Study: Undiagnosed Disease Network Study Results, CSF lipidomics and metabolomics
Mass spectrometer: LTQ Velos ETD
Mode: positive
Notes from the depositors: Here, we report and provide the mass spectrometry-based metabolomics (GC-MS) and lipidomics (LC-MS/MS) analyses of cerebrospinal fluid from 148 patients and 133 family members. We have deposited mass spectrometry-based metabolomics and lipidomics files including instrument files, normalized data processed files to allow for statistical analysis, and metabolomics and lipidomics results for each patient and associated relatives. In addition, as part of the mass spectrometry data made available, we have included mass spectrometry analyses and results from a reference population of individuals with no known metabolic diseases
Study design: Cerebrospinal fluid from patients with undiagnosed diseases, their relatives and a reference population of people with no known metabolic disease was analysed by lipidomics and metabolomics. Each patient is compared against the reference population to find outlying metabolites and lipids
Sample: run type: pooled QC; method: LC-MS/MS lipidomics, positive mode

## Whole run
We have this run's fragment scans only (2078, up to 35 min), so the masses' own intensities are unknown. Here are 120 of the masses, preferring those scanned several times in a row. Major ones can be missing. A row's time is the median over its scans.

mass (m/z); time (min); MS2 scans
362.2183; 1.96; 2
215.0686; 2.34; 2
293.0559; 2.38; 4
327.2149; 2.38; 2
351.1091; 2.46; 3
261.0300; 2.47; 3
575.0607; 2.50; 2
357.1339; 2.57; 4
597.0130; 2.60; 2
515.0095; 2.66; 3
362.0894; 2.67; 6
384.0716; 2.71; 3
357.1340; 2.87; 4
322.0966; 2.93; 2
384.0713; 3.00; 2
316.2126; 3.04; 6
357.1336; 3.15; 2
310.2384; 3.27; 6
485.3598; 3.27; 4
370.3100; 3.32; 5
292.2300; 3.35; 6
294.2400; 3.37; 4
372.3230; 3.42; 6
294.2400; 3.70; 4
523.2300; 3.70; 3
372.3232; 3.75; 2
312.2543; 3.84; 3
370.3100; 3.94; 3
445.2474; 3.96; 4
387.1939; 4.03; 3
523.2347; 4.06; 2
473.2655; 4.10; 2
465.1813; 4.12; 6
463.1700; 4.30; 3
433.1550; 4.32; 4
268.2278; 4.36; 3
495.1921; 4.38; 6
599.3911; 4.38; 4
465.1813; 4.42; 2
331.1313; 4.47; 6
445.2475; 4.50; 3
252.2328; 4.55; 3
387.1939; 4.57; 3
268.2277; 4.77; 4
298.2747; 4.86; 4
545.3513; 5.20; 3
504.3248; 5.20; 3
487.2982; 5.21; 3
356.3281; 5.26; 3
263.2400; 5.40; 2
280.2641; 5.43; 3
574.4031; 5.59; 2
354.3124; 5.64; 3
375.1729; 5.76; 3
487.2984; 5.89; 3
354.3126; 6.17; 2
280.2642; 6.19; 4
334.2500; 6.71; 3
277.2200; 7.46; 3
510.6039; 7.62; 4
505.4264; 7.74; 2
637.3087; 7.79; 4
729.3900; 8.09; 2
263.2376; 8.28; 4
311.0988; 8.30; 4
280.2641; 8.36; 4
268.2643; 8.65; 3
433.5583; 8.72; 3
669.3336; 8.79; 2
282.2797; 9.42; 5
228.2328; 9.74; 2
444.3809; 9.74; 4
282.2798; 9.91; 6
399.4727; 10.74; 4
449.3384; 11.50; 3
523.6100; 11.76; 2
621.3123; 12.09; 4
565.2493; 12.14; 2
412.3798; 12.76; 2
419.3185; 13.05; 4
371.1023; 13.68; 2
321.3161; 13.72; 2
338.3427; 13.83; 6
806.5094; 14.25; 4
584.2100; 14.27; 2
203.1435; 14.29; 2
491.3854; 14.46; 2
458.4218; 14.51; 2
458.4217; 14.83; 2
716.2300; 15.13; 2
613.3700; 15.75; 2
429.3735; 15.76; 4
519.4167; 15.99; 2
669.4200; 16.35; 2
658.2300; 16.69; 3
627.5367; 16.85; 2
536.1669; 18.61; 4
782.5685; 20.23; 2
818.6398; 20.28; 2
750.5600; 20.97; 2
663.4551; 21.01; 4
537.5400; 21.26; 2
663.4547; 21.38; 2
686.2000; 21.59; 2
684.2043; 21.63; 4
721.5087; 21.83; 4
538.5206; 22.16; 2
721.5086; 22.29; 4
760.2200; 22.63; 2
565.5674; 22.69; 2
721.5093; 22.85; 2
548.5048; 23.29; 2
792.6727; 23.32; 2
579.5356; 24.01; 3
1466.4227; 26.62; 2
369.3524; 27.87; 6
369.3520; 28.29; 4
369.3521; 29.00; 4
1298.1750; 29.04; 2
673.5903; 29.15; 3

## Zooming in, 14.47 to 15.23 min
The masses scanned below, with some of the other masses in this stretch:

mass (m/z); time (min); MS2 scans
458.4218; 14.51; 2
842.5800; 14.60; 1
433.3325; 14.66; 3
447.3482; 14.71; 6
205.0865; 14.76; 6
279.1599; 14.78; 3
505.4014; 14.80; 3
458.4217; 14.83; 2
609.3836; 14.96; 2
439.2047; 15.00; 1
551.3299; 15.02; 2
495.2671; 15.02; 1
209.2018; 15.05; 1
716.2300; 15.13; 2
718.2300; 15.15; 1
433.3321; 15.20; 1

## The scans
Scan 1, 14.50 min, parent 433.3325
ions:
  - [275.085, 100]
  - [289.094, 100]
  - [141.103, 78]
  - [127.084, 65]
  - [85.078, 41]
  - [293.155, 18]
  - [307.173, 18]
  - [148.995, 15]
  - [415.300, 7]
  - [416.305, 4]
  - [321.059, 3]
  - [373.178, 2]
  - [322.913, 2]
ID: Ion formula probably C27H45O4+. This scan alone may not settle the call. Some main peaks are unassigned, so the spectrum may be mixed.

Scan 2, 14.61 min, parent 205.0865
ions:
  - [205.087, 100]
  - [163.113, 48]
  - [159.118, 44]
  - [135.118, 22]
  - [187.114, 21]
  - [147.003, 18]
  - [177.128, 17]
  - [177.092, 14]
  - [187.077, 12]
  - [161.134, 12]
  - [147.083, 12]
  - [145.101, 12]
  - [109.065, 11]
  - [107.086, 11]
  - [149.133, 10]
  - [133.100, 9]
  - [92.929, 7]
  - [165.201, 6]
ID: Ion formula probably C12H13O3+. This scan alone may not settle the call.

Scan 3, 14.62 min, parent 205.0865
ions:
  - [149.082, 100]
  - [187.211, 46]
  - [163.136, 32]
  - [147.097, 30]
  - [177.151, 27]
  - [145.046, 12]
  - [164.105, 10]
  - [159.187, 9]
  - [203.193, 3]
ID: Ion formula probably C12H13O3+. This scan alone may not settle the call. Some main peaks are unassigned, so the spectrum may be mixed.

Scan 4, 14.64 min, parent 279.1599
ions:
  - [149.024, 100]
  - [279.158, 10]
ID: [M+H]+ of C16H22O4; a weak lead is Dibutyl phthalate, CCCCOC(=O)c1ccccc1C(=O)OCCCC or something close to it. Class: Benzene and substituted derivatives.
Peak formulas, by exact mass: 279.158: C16H23O4+ precursor | 149.024: C8H5O3+

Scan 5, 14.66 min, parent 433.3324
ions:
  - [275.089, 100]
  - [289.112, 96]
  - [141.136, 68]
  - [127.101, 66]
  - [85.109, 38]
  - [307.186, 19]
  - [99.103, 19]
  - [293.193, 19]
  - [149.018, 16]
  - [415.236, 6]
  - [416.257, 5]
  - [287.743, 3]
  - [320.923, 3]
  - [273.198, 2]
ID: Ion formula probably C27H45O4+. This scan alone may not settle the call. Some main peaks are unassigned, so the spectrum may be mixed.

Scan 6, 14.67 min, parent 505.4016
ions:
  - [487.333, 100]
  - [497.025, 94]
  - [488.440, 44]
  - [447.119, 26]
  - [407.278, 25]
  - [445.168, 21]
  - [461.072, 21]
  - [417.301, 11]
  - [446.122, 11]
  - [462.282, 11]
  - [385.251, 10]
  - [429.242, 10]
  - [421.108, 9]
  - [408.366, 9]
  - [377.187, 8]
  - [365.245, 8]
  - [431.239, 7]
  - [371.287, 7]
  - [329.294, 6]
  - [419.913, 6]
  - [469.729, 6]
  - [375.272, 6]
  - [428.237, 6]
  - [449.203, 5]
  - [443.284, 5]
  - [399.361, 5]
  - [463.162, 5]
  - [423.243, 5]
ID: Ion formula probably C30H53N2O4+. This scan alone may not settle the call. Some main peaks are unassigned, so the spectrum may be mixed.

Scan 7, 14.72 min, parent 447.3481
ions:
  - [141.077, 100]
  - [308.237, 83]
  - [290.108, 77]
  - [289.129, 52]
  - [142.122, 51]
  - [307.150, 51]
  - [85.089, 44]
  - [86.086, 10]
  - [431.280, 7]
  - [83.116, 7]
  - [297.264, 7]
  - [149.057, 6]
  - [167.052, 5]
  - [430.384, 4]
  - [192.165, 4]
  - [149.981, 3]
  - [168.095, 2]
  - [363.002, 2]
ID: Ion formula probably C28H47O4+. This scan alone may not settle the call. Some main peaks are unassigned, so the spectrum may be mixed.

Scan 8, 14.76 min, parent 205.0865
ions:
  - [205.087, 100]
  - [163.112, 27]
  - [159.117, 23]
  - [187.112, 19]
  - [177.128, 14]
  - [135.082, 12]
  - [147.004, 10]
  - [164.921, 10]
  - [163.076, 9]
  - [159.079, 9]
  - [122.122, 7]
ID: Ion formula probably C12H13O3+. This scan alone may not settle the call.

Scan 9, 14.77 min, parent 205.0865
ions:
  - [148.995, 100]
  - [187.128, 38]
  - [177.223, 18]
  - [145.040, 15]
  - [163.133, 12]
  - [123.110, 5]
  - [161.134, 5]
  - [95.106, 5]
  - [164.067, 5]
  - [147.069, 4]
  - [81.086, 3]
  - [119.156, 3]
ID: Ion formula probably C12H13O3+. This scan alone may not settle the call. Some main peaks are unassigned, so the spectrum may be mixed.

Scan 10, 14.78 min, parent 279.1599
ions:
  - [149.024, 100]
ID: Likely formula C16H22O4 ([M+H]+, ion C16H23O4+). Class: Benzene and substituted derivatives.
Peak formulas, by exact mass: 149.024: C8H5O3+

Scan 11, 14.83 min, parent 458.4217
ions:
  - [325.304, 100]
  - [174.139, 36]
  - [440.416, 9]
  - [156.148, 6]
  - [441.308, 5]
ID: Ion formula C27H56NO4+; adduct and structure open. This scan alone may not settle the call.

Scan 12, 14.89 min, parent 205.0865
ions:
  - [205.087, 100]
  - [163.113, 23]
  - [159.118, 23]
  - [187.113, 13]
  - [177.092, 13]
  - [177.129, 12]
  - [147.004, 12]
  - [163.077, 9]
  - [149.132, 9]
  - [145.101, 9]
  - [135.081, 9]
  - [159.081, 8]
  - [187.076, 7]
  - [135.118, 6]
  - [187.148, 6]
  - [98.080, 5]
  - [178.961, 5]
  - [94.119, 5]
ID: Ion formula probably C12H13O3+. This scan alone may not settle the call.

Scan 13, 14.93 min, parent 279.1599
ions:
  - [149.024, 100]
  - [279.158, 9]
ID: [M+H]+ of C16H22O4; a weak lead is Dibutyl phthalate, CCCCOC(=O)c1ccccc1C(=O)OCCCC or something close to it. Class: Benzene and substituted derivatives.
Peak formulas, by exact mass: 279.158: C16H23O4+ precursor | 149.024: C8H5O3+
Structure candidates for C16H22O4 [M+H]+, most likely first: Dibutyl phthalate, CCCCOC(=O)c1ccccc1C(=O)OCCCC: 0.37 | Octyl hydrogen phthalate, CCCCCCCCOC(=O)c1ccccc1C(=O)O: 0.07 | Diisobutyl phthalate, CC(C)COC(=O)c1ccccc1C(=O)OCC(C)C: 0.05 | none of these: 0.51

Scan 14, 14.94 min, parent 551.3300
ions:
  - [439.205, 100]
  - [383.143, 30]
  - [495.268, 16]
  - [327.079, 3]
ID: Tentatively bis(2,4-ditert-butylphenyl) phenyl phosphate, CC(C)(C)c1ccc(OP(=O)(Oc2ccccc2)Oc2ccc(C(C)(C)C)cc2C(C)(C)C)c(C(C)(C)C)c1 (C34H47O4P, [M+H]+). Class: Organic phosphoric acids and derivatives.
Peak formulas, by exact mass: 495.268: C30H40O4P+ | 439.205: C26H32O4P+ | 383.143: C22H24O4P+
Structure candidates for C34H47O4P [M+H]+, most likely first: bis(2,4-ditert-butylphenyl) phenyl phosphate, CC(C)(C)c1ccc(OP(=O)(Oc2ccccc2)Oc2ccc(C(C)(C)C)cc2C(C)(C)C)c(C(C)(C)C)c1: 0.55 | none of these: 0.45

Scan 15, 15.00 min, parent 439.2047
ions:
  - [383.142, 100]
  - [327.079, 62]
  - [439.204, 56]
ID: Likely formula C26H31O4P ([M+H]+, ion C26H32O4P+).
Peak formulas, by exact mass: 439.204: C26H32O4P+ precursor | 383.142: C22H24O4P+ | 327.079: C18H16O4P+

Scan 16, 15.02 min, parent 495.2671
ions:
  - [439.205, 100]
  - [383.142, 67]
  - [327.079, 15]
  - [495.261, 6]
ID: Tentatively tris(4-tert-butylphenyl) phosphate, CC(C)(C)c1ccc(OP(=O)(Oc2ccc(C(C)(C)C)cc2)Oc2ccc(C(C)(C)C)cc2)cc1 (C30H39O4P, [M+H]+). Class: Organic phosphoric acids and derivatives.
Peak formulas, by exact mass: 495.261: C30H40O4P+ precursor | 439.205: C26H32O4P+ | 383.142: C22H24O4P+ | 327.079: C18H16O4P+
Structure candidates for C30H39O4P [M+H]+, most likely first: tris(4-tert-butylphenyl) phosphate, CC(C)(C)c1ccc(OP(=O)(Oc2ccc(C(C)(C)C)cc2)Oc2ccc(C(C)(C)C)cc2)cc1: 0.53 | Tris(tert-butylphenyl) phosphate, CC(C)(C)c1ccccc1OP(=O)(Oc1ccccc1C(C)(C)C)Oc1ccccc1C(C)(C)C: 0.09 | tris[4-(2-methylpropyl)phenyl] phosphate, CC(C)Cc1ccc(OP(=O)(Oc2ccc(CC(C)C)cc2)Oc2ccc(CC(C)C)cc2)cc1: 0.06 | none of these: 0.32

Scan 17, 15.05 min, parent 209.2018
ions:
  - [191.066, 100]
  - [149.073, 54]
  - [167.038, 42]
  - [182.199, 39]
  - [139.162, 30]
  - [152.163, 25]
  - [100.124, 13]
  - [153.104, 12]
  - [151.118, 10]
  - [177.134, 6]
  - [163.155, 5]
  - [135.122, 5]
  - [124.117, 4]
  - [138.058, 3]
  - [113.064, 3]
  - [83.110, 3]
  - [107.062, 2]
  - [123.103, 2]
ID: Formula: undetermined. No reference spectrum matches.

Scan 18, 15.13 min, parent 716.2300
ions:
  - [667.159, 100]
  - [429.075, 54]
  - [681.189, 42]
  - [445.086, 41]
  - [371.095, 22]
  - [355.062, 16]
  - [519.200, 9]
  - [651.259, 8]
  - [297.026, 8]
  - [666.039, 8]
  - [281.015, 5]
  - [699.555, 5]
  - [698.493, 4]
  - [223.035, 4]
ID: Likely siloxane background ion. This scan alone may not settle the call.

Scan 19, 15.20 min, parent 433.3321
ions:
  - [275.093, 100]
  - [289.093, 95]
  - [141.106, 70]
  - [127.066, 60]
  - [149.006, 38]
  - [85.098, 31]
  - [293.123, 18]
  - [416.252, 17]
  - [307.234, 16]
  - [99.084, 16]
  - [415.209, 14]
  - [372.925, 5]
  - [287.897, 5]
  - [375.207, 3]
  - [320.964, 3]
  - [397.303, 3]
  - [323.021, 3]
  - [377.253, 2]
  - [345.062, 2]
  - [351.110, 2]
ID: Ion formula probably C27H45O4+. This scan alone may not settle the call. Some main peaks are unassigned, so the spectrum may be mixed.

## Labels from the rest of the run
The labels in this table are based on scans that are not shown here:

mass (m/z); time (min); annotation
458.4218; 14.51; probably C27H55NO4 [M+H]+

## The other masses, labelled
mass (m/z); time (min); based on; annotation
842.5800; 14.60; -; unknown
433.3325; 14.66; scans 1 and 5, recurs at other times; tentatively C27H45O4+ (the spectrum may be mixed) (perhaps background, or a peak's tail)
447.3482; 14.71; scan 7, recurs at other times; tentatively C28H47O4+ (the spectrum may be mixed) (perhaps background, or a peak's tail)
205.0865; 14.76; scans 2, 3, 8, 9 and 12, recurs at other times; tentatively C12H13O3+ (perhaps background, or a peak's tail)
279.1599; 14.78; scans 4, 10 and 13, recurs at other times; tentatively Dibutyl phthalate or an isomer, C16H22O4 [M+H]+, usually a lab contaminant (perhaps background, or a peak's tail)
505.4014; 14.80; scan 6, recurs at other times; tentatively C30H53N2O4+ (the spectrum may be mixed) (perhaps background, or a peak's tail)
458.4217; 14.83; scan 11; probably C27H56NO4+
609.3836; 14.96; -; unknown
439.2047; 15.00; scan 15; probably C26H31O4P [M+H]+
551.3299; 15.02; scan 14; tentatively bis(2,4-ditert-butylphenyl) phenyl phosphate, C34H47O4P [M+H]+, usually a lab contaminant
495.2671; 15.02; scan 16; tentatively tris(4-tert-butylphenyl) phosphate, C30H39O4P [M+H]+, usually a lab contaminant
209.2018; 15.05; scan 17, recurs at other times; unknown (perhaps background, or a peak's tail)
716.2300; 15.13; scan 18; probably a siloxane background ion
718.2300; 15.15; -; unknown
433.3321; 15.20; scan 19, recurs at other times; tentatively C27H45O4+ (the spectrum may be mixed) (perhaps background, or a peak's tail)